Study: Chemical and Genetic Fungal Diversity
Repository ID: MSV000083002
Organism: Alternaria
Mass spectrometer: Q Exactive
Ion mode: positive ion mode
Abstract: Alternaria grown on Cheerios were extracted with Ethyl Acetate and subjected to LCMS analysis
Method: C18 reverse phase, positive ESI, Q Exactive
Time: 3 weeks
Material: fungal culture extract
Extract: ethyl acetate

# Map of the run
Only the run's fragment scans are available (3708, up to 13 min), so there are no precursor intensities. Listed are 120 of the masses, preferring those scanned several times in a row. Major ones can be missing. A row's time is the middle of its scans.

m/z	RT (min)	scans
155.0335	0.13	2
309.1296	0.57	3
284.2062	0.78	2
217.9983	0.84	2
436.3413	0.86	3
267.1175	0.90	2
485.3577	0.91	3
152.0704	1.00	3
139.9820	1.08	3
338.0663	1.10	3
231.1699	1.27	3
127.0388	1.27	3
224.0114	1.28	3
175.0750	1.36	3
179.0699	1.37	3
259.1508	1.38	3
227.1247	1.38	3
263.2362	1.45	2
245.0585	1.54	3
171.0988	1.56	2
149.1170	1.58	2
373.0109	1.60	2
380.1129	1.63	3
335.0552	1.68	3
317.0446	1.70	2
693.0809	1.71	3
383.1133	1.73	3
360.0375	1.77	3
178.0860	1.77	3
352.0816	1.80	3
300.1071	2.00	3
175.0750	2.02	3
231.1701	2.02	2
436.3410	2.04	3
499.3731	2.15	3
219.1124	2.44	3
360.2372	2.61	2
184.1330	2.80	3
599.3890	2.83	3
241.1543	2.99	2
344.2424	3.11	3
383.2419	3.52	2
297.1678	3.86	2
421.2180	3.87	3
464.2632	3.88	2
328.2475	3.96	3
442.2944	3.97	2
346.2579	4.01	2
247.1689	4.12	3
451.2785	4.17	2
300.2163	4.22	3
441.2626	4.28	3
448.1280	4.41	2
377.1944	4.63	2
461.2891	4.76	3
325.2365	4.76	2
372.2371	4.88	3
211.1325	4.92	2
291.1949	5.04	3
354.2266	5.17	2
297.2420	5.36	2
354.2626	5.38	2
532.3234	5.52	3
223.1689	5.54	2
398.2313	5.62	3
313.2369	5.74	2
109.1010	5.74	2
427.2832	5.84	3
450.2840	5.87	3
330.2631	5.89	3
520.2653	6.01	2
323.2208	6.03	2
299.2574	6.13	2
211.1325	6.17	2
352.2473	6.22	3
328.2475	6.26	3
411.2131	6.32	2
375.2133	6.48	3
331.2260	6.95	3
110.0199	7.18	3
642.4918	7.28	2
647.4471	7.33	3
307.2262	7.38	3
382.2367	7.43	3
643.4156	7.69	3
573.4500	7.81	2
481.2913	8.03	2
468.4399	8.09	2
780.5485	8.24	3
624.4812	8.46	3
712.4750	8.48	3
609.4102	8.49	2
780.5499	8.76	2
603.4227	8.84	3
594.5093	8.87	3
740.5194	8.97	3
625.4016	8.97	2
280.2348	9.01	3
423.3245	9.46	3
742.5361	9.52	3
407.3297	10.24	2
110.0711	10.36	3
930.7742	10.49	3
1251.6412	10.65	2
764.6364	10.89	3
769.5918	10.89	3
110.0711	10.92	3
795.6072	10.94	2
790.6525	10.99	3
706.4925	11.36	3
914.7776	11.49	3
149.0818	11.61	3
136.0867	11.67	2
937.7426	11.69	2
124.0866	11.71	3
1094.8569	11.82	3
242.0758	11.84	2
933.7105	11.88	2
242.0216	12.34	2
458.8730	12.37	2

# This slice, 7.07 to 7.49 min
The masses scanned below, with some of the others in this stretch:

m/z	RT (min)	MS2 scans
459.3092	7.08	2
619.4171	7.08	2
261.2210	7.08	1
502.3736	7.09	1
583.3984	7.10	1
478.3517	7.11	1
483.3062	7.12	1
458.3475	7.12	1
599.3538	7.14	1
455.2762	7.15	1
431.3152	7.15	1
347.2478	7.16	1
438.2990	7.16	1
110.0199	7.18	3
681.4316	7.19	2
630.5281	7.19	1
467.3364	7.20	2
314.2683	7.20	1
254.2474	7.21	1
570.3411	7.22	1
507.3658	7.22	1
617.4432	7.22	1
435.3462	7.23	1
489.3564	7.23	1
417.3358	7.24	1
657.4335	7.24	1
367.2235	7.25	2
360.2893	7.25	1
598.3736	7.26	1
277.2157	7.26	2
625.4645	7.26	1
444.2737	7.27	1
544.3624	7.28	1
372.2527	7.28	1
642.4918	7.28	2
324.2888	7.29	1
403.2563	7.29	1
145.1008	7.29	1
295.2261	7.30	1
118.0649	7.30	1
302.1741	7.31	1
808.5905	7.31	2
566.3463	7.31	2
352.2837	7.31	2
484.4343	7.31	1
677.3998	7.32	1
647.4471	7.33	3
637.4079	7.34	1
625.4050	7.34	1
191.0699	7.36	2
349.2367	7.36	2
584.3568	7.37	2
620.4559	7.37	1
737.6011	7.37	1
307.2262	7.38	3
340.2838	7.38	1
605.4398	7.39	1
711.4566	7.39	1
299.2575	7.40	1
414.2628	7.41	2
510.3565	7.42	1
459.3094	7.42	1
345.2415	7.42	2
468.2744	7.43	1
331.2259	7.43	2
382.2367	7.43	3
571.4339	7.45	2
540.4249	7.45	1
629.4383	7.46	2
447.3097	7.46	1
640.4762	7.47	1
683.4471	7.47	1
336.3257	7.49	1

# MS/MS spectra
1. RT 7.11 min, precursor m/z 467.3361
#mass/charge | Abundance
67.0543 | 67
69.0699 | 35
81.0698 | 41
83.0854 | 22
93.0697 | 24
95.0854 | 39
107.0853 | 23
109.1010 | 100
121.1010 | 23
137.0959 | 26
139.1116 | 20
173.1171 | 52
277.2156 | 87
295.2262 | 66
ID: Best ion formula, uncertain: C27H47O6+. Confidence 0.60.
Annotated peaks:
  67.0543 = C5H7+
  69.0699 = C5H9+
  81.0698 = C6H9+
  83.0854 = C6H11+
  93.0697 = C7H9+
  95.0854 = C7H11+
  107.0853 = C8H11+
  109.1010 = C8H13+
  137.0959 = C9H13O+
  139.1116 = C9H15O+
  173.1171 = C9H17O3+
  277.2156 = C18H29O2+
  295.2262 = C18H31O3+

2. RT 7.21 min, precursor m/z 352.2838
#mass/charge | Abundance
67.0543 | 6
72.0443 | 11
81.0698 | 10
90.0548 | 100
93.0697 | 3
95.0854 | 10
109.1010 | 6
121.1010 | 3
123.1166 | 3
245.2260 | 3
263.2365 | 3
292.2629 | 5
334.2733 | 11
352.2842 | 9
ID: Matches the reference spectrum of FA 18:2 amide of alanine: C21H37NO3, ion [M+H]+. The chain is known only by its carbons and double bonds.
Annotated peaks:
  67.0543 = C5H7+
  81.0698 = C6H9+
  90.0548 = C3H8NO2+
  93.0697 = C7H9+
  95.0854 = C7H11+
  109.1010 = C8H13+
  123.1166 = C9H15+
  245.2260 = C18H29+
  263.2365 = C18H31O+ loss of C3H7NO2
  292.2629 = C19H34NO+ loss of C2H4O2
  352.2842 = precursor

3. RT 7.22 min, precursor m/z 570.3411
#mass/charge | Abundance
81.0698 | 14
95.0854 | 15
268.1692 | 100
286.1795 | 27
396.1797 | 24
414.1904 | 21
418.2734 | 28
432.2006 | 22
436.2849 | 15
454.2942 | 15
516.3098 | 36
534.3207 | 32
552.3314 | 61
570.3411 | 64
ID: Best ion formula, uncertain: C33H48NO7+. Confidence 0.90.
Annotated peaks:
  81.0698 = C6H9+
  95.0854 = C7H11+
  268.1692 = C18H22NO+
  286.1795 = C18H24NO2+
  396.1797 = C23H26NO5+
  414.1904 = C23H28NO6+
  418.2734 = C28H36NO2+
  432.2006 = C23H30NO7+
  436.2849 = C28H38NO3+
  454.2942 = C28H40NO4+
  516.3098 = C33H42NO4+ loss of 3 H2O
  534.3207 = C33H44NO5+ loss of 2 H2O
  552.3314 = C33H46NO6+ loss of H2O
  570.3411 = precursor

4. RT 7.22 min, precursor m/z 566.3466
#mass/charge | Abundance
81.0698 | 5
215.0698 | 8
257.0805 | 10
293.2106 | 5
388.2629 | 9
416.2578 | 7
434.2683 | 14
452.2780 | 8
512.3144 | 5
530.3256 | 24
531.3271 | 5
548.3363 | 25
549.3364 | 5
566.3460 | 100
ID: Level 4: C34H48NO6+.
Annotated peaks:
  81.0698 = C6H9+
  215.0698 = C13H11O3+
  257.0805 = C15H13O4+
  293.2106 = C18H29O3+
  388.2629 = C27H34NO+
  416.2578 = C28H34NO2+
  434.2683 = C28H36NO3+
  452.2780 = C28H38NO4+
  512.3144 = C34H42NO3+ loss of 3 H2O
  530.3256 = C34H44NO4+ loss of 2 H2O
  548.3363 = C34H46NO5+ loss of H2O
  566.3460 = precursor

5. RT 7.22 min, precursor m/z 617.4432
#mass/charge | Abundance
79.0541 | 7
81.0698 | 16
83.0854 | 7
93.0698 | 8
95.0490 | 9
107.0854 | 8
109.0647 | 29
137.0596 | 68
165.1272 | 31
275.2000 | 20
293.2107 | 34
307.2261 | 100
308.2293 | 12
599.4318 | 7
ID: Ion C37H61O7+, likely [M+H]+ of C37H60O7; structure open. Confidence 0.81.
Annotated peaks:
  79.0541 = C6H7+
  81.0698 = C6H9+
  83.0854 = C6H11+
  93.0698 = C7H9+
  95.0490 = C6H7O+
  107.0854 = C8H11+
  109.0647 = C7H9O+
  137.0596 = C8H9O2+
  165.1272 = C11H17O+
  275.2000 = C18H27O2+
  293.2107 = C18H29O3+
  307.2261 = C19H31O3+

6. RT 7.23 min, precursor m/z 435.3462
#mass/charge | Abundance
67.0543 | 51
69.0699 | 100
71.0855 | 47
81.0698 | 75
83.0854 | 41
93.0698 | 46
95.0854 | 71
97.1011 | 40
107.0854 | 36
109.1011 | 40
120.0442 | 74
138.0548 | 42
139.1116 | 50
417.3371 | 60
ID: Composition C27H47O4+; not identified further. Confidence 0.97.
Annotated peaks:
  67.0543 = C5H7+
  69.0699 = C5H9+
  71.0855 = C5H11+
  81.0698 = C6H9+
  83.0854 = C6H11+
  93.0698 = C7H9+
  95.0854 = C7H11+
  97.1011 = C7H13+
  107.0854 = C8H11+
  109.1011 = C8H13+
  139.1116 = C9H15O+

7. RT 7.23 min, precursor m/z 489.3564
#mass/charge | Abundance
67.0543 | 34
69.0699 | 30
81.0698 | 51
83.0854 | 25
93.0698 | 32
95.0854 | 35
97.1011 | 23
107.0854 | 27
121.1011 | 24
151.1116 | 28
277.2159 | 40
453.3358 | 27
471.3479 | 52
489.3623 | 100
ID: Neutral losses: 2 H2O to 453.3358. Low-mass fragments fit 151.1116 C10H15O+, 107.0854 C8H11+, 97.1011 C7H13+, 95.0854 C7H11+, 93.0698 C7H9+, 83.0854 C6H11+, 81.0698 C6H9+, 69.0699 C5H9+, 67.0543 C5H7+. Formula: undetermined. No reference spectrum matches.

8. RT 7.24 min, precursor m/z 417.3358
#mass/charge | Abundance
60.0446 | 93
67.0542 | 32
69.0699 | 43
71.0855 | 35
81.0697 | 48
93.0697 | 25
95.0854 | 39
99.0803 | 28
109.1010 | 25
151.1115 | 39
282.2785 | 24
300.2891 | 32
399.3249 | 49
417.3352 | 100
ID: Composition C27H45O3+; not identified further. Confidence 1.00.
Annotated peaks:
  67.0542 = C5H7+
  69.0699 = C5H9+
  71.0855 = C5H11+
  81.0697 = C6H9+
  93.0697 = C7H9+
  95.0854 = C7H11+
  99.0803 = C6H11O+
  109.1010 = C8H13+
  151.1115 = C10H15O+
  399.3249 = C27H43O2+ loss of H2O
  417.3352 = precursor

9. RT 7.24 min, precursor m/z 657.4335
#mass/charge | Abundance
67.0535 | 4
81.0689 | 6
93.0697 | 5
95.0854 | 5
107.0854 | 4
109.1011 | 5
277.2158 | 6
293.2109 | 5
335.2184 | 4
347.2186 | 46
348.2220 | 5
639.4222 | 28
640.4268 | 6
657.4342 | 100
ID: Ion C37H62NaO8+, likely [M+Na]+ of C37H62O8; structure open. Confidence 0.78.
Annotated peaks:
  67.0535 = C5H7+
  81.0689 = C6H9+
  93.0697 = C7H9+
  95.0854 = C7H11+
  107.0854 = C8H11+
  109.1011 = C8H13+
  277.2158 = C18H29O2+
  293.2109 = C18H29O3+
  335.2184 = C18H32NaO4+
  347.2186 = C19H32NaO4+
  639.4222 = C37H60NaO7+ loss of H2O
  657.4342 = precursor

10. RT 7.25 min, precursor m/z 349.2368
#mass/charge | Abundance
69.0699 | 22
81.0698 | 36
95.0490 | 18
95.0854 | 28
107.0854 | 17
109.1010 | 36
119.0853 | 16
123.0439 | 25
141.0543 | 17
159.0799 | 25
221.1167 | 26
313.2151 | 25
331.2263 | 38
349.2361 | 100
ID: Composition C21H33O4+; not identified further. Confidence 1.00.
Annotated peaks:
  69.0699 = C5H9+
  81.0698 = C6H9+
  95.0490 = C6H7O+
  95.0854 = C7H11+
  107.0854 = C8H11+
  109.1010 = C8H13+
  119.0853 = C9H11+
  123.0439 = C7H7O2+
  141.0543 = C7H9O3+
  159.0799 = C11H11O+
  221.1167 = C13H17O3+
  313.2151 = C21H29O2+ loss of 2 H2O
  331.2263 = C21H31O3+ loss of H2O
  349.2361 = precursor

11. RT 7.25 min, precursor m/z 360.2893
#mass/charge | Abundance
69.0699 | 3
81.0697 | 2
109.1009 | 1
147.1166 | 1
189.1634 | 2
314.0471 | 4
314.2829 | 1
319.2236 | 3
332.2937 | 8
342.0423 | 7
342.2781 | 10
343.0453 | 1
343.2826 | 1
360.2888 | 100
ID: Composition C23H38NO2+; not identified further. Confidence 0.99.
Annotated peaks:
  69.0699 = C5H9+
  81.0697 = C6H9+
  109.1009 = C8H13+
  147.1166 = C11H15+
  189.1634 = C14H21+
  314.2829 = C22H36N+ loss of CH2O2
  332.2937 = C22H38NO+ loss of CO
  342.2781 = C23H36NO+ loss of H2O
  360.2888 = precursor

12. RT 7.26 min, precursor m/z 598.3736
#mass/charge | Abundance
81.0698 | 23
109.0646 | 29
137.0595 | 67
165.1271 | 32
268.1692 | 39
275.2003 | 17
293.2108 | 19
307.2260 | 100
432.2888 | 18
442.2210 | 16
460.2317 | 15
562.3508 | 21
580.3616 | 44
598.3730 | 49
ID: Ranked ion formulas (unconfirmed): C35H52NO7+, score 0.78. Assuming C35H52NO7+: assigned ions: 580.3616 C35H50NO6+, 562.3508 C35H48NO5+, 460.2317 C25H34NO7+, 442.2210 C25H32NO6+, 432.2888 C29H38NO2+, 307.2260 C19H31O3+, 293.2108 C18H29O3+, 275.2003 C18H27O2+, 268.1692 C18H22NO+, 165.1271 C11H17O+, 137.0595 C8H9O2+, 109.0646 C7H9O+, 81.0698 C6H9+. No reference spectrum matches.

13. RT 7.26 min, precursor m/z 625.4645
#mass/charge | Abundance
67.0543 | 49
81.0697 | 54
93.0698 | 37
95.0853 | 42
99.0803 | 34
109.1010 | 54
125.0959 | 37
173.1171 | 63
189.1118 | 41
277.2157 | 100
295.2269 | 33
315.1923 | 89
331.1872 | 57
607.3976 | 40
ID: Best ion formula, uncertain: C36H65O8+. Another ion of the same compound would help confirm this. Confidence 0.60.
Annotated peaks:
  67.0543 = C5H7+
  81.0697 = C6H9+
  93.0698 = C7H9+
  95.0853 = C7H11+
  99.0803 = C6H11O+
  109.1010 = C8H13+
  125.0959 = C8H13O+
  173.1171 = C9H17O3+
  189.1118 = C9H17O4+
  277.2157 = C18H29O2+
  295.2269 = C18H31O3+

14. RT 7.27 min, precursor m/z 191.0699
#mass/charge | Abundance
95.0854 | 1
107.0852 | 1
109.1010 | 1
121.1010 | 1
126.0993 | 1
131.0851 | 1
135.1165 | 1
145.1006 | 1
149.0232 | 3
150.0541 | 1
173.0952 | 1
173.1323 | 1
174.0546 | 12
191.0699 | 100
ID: Reads as calcium adduct ion (CaC5H15N2O3+). Confidence 0.57.

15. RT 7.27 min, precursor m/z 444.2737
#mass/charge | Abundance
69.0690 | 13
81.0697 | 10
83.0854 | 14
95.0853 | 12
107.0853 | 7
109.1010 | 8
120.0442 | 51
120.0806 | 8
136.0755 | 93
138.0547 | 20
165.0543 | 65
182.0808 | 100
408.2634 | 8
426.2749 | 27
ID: Best ion formula, uncertain: C26H38NO5+. Confidence 0.83.
Annotated peaks:
  69.0690 = C5H9+
  81.0697 = C6H9+
  83.0854 = C6H11+
  95.0853 = C7H11+
  107.0853 = C8H11+
  109.1010 = C8H13+
  120.0442 = C7H6NO+
  120.0806 = C8H10N+
  136.0755 = C8H10NO+
  138.0547 = C7H8NO2+
  165.0543 = C9H9O3+
  182.0808 = C9H12NO3+

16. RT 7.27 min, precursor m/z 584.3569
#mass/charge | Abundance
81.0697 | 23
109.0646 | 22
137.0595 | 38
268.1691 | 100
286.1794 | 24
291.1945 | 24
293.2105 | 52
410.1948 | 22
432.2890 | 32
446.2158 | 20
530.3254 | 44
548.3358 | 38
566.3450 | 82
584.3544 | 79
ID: Best ion formula, uncertain: C34H50NO7+. Confidence 0.77.
Annotated peaks:
  81.0697 = C6H9+
  109.0646 = C7H9O+
  137.0595 = C8H9O2+
  268.1691 = C18H22NO+
  286.1794 = C18H24NO2+
  291.1945 = C18H27O3+
  293.2105 = C18H29O3+
  410.1948 = C24H28NO5+
  432.2890 = C29H38NO2+
  446.2158 = C24H32NO7+
  530.3254 = C34H44NO4+ loss of 3 H2O
  548.3358 = C34H46NO5+ loss of 2 H2O
  566.3450 = C34H48NO6+ loss of H2O
  584.3544 = precursor

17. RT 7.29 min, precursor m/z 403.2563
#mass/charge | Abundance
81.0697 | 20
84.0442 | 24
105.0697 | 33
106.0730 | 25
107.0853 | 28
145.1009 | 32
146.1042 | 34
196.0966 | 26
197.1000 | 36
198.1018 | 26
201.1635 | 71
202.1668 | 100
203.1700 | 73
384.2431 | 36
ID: Low-mass fragments fit 145.1009 C11H13+, 107.0853 C8H11+, 105.0697 C8H9+, 84.0442 C4H6NO+, 81.0697 C6H9+. Formula: undetermined. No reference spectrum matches.

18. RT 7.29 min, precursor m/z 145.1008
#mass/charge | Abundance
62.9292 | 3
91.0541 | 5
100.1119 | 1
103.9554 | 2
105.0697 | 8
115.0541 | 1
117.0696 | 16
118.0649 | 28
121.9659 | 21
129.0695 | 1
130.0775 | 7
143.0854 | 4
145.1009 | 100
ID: Composition C11H13+; not identified further.

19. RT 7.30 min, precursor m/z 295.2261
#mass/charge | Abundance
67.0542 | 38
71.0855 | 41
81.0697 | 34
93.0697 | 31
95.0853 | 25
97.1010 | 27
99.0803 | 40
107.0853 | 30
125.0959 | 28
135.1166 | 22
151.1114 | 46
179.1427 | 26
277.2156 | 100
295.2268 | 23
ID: Composition C18H31O3+; not identified further. Confidence 1.00. Likely class: Fatty Acyls.
Annotated peaks:
  67.0542 = C5H7+
  71.0855 = C5H11+
  81.0697 = C6H9+
  93.0697 = C7H9+
  95.0853 = C7H11+
  97.1010 = C7H13+
  99.0803 = C6H11O+
  107.0853 = C8H11+
  125.0959 = C8H13O+
  135.1166 = C10H15+
  151.1114 = C10H15O+
  179.1427 = C12H19O+
  277.2156 = C18H29O2+ loss of H2O
  295.2268 = precursor

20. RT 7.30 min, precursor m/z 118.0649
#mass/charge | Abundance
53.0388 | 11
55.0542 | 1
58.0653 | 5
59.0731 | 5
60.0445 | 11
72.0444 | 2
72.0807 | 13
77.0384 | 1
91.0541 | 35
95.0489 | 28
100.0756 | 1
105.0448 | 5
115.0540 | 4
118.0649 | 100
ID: Composition C8H8N+; not identified further.

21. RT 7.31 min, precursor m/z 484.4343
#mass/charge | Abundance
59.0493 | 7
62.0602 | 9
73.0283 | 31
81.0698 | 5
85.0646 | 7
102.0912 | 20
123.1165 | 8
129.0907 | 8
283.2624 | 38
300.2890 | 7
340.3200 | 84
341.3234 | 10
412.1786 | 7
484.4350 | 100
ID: Best ion formula, uncertain: C29H58NO4+. Confidence 0.88.
Annotated peaks:
  59.0493 = C3H7O+
  62.0602 = C2H8NO+
  73.0283 = C3H5O2+
  81.0698 = C6H9+
  85.0646 = C5H9O+
  102.0912 = C5H12NO+
  123.1165 = C9H15+
  129.0907 = C7H13O2+
  283.2624 = C18H35O2+
  300.2890 = C18H38NO2+
  340.3200 = C21H42NO2+
  484.4350 = precursor

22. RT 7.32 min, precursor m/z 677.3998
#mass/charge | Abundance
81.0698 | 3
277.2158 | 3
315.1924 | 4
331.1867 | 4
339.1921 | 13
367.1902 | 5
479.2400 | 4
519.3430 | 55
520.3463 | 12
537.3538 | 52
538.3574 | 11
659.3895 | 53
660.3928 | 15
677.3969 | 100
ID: Neutral losses: H2O to 659.3895. Low-mass fragments fit 81.0698 C6H9+. Formula: undetermined. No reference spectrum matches.

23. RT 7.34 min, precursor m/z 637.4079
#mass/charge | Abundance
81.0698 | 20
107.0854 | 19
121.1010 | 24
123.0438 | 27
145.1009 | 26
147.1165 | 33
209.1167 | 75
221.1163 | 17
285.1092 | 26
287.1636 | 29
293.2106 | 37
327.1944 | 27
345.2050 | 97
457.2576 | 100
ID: Ranked ion formulas (unconfirmed): C39H57O7+, score 0.73. Top candidate: [M+H]+ of C39H56O7. Assuming C39H57O7+: fragment formulas: 457.2576 C27H37O6+, 345.2050 C21H29O4+, 327.1944 C21H27O3+, 293.2106 C18H29O3+, 287.1636 C18H23O3+, 221.1163 C13H17O3+, 209.1167 C12H17O3+, 147.1165 C11H15+, 145.1009 C11H13+, 123.0438 C7H7O2+, 107.0854 C8H11+, 81.0698 C6H9+. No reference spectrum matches.

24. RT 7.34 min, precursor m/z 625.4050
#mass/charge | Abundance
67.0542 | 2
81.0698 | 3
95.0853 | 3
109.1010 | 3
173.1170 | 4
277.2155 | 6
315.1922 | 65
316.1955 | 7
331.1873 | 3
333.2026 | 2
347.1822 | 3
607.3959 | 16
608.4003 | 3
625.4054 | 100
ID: Ion C36H58NaO7+, likely [M+Na]+ of C36H58O7; structure open. Confidence 0.77.
Annotated peaks:
  81.0698 = C6H9+
  109.1010 = C8H13+
  173.1170 = C9H17O3+
  277.2155 = C18H29O2+
  315.1922 = C18H28NaO3+
  331.1873 = C18H28NaO4+
  347.1822 = C18H28NaO5+
  607.3959 = C36H56NaO6+ loss of H2O
  625.4054 = precursor

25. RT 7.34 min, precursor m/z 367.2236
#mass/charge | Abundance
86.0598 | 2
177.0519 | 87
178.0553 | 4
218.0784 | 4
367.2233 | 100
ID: Best ion formula, uncertain: C22H32NaO3+. Confidence 0.81. Likely class: Prenol lipids.
Annotated peaks:
  177.0519 = C8H10NaO3+
  367.2233 = precursor
Candidates for C22H32O3 [M+Na]+, with the chance of each:
  0.19 Tricycloalternarene 4a, COC1CCC(=O)C2=C1OC1(C)CC=C(C(C)CCC=C(C)C)C1C2
  0.16 Tricycloalternarene 4b, COC1CCC2=C(CC3C(C(C)CCC=C(C)C)=CCC3(C)O2)C1=O
  0.65 other

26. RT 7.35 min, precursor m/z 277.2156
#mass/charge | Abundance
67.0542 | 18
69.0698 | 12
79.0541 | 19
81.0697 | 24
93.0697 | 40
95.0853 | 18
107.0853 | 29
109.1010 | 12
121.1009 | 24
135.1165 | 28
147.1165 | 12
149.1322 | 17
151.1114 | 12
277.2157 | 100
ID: Composition C18H29O2+; not identified further. Confidence 1.00.
Annotated peaks:
  67.0542 = C5H7+
  69.0698 = C5H9+
  79.0541 = C6H7+
  81.0697 = C6H9+
  93.0697 = C7H9+
  95.0853 = C7H11+
  107.0853 = C8H11+
  109.1010 = C8H13+
  135.1165 = C10H15+
  147.1165 = C11H15+
  149.1322 = C11H17+
  151.1114 = C10H15O+
  277.2157 = precursor

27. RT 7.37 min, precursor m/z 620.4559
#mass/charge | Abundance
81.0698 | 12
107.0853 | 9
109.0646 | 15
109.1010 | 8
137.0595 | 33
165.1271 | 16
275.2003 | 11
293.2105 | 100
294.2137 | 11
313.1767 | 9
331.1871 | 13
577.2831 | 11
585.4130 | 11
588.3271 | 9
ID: Low-mass fragments fit 165.1271 C11H17O+, 137.0595 C8H9O2+, 109.1010 C8H13+, 109.0646 C7H9O+, 107.0853 C8H11+, 81.0698 C6H9+. Formula: undetermined. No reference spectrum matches.

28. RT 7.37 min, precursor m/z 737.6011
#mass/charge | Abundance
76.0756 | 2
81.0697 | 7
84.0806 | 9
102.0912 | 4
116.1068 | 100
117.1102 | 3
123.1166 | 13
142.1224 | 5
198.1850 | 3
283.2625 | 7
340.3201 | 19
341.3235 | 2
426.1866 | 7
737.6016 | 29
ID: Low-mass fragments fit 123.1166 C9H15+, 116.1068 C6H14NO+, 84.0806 C5H10N+, 81.0697 C6H9+. Ranked ion formulas (unconfirmed): C43H81N2O7+, score 0.28. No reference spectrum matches.

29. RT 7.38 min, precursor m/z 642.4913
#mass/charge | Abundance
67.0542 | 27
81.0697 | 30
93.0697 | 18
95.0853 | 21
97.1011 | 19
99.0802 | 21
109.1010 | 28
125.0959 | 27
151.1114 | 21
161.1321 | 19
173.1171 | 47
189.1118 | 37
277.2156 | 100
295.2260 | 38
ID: Ion C36H68NO8+, likely [M+NH4]+ of C36H64O8; structure open. Confidence 0.78.
Annotated peaks:
  67.0542 = C5H7+
  81.0697 = C6H9+
  93.0697 = C7H9+
  95.0853 = C7H11+
  97.1011 = C7H13+
  99.0802 = C6H11O+
  109.1010 = C8H13+
  125.0959 = C8H13O+
  151.1114 = C10H15O+
  161.1321 = C12H17+
  173.1171 = C9H17O3+
  189.1118 = C9H17O4+
  277.2156 = C18H29O2+
  295.2260 = C18H31O3+

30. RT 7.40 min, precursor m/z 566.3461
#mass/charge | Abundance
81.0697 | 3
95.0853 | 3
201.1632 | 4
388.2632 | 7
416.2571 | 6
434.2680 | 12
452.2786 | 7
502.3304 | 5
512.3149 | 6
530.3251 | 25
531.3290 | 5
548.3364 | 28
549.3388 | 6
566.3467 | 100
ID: Level 4: C34H48NO6+.
Annotated peaks:
  81.0697 = C6H9+
  95.0853 = C7H11+
  201.1632 = C15H21+
  388.2632 = C27H34NO+
  416.2571 = C28H34NO2+
  434.2680 = C28H36NO3+
  452.2786 = C28H38NO4+
  502.3304 = C33H44NO3+ loss of CH2O2 + H2O
  512.3149 = C34H42NO3+ loss of 3 H2O
  530.3251 = C34H44NO4+ loss of 2 H2O
  548.3364 = C34H46NO5+ loss of H2O
  566.3467 = precursor

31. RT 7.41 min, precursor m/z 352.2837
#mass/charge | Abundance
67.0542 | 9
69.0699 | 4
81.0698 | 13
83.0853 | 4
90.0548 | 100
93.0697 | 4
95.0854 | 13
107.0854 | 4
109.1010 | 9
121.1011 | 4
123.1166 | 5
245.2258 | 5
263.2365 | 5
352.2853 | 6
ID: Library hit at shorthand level: FA 18:2 amide of alanine | C21H37NO3 | [M+H]+. The chain is known only by its carbons and double bonds.
Annotated peaks:
  67.0542 = C5H7+
  69.0699 = C5H9+
  81.0698 = C6H9+
  83.0853 = C6H11+
  90.0548 = C3H8NO2+
  93.0697 = C7H9+
  95.0854 = C7H11+
  107.0854 = C8H11+
  109.1010 = C8H13+
  123.1166 = C9H15+
  245.2258 = C18H29+
  263.2365 = C18H31O+ loss of C3H7NO2
  352.2853 = precursor

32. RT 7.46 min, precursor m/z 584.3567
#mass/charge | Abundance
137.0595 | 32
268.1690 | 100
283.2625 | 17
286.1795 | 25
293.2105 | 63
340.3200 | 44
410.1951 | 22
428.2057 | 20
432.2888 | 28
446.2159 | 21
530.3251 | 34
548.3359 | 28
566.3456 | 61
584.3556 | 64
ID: Best ion formula, uncertain: C34H50NO7+. Confidence 0.78.
Annotated peaks:
  137.0595 = C8H9O2+
  268.1690 = C18H22NO+
  283.2625 = C18H35O2+
  286.1795 = C18H24NO2+
  293.2105 = C18H29O3+
  340.3200 = C21H42NO2+
  410.1951 = C24H28NO5+
  428.2057 = C24H30NO6+
  432.2888 = C29H38NO2+
  446.2159 = C24H32NO7+
  530.3251 = C34H44NO4+ loss of 3 H2O
  548.3359 = C34H46NO5+ loss of 2 H2O
  566.3456 = C34H48NO6+ loss of H2O
  584.3556 = precursor

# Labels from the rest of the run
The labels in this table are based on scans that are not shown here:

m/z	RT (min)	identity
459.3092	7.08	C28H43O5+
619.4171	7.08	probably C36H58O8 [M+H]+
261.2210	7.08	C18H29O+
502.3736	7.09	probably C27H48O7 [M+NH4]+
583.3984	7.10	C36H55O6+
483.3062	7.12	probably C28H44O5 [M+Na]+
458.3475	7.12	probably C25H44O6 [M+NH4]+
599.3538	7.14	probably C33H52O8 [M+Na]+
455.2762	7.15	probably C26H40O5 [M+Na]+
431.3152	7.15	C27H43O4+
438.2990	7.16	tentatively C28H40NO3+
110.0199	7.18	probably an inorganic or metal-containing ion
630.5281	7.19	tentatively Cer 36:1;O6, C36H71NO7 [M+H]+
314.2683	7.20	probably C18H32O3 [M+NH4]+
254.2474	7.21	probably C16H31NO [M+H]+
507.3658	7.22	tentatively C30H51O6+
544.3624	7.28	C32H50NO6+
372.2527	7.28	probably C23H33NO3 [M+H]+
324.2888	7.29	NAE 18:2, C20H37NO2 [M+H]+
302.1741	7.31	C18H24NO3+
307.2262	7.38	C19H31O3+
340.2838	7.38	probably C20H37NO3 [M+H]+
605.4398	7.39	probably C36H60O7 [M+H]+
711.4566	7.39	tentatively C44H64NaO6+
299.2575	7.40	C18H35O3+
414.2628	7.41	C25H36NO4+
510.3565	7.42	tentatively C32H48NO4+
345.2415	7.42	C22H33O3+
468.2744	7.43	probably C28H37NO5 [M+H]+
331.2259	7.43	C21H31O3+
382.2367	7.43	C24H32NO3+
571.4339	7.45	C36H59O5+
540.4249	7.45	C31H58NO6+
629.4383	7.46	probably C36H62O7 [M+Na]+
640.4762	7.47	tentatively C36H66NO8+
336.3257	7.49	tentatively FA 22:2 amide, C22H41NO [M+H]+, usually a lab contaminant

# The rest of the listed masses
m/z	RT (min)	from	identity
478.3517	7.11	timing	probably [M+NH4]+ of the molecule that gives 483.3062 (C28H44O5)
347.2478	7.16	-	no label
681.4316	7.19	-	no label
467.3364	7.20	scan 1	tentatively C27H47O6+
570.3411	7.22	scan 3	tentatively C33H48NO7+
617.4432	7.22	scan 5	probably C37H60O7 [M+H]+
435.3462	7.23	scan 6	C27H47O4+
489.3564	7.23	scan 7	no label
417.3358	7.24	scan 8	C27H45O3+
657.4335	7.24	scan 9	probably C37H62O8 [M+Na]+
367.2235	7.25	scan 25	tentatively C22H32NaO3+
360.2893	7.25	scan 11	C23H38NO2+
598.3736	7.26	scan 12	no label
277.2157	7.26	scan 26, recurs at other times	C18H29O2+ (perhaps background, or a peak's tail)
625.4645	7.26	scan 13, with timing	probably [M+H]+ of the molecule that gives 642.4918 (C36H64O8)
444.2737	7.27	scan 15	tentatively C26H38NO5+
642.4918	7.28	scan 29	probably C36H64O8 [M+NH4]+
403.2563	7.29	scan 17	no label
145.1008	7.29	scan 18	probably C11H13+
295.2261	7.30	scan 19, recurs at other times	C18H31O3+ (perhaps background, or a peak's tail)
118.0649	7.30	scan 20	probably C8H8N+
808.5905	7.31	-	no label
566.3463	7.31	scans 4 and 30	C34H48NO6+
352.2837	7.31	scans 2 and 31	putatively FA 18:2 amide of alanine, C21H37NO3 [M+H]+
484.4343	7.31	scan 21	tentatively C29H58NO4+
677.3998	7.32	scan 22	no label
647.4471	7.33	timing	probably [M+Na]+ of the molecule that gives 642.4918 (C36H64O8)
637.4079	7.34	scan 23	no label
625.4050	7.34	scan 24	probably C36H58O7 [M+Na]+
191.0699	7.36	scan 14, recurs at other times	probably a calcium adduct ion (perhaps background, or a peak's tail)
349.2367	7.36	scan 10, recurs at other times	C21H33O4+ (perhaps background, or a peak's tail)
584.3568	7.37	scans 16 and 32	tentatively C34H50NO7+
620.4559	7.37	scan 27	no label
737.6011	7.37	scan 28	no label
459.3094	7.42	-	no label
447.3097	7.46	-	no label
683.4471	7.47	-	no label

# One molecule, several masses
- At 7.12 min, 2 masses probably come from one molecule, C28H44O5: 483.3062 [M+Na]+ and 478.3517 [M+NH4]+.
- At 7.28 min, 3 masses probably come from one molecule, C36H64O8: 642.4918 [M+NH4]+, 625.4645 [M+H]+ and 647.4471 [M+Na]+.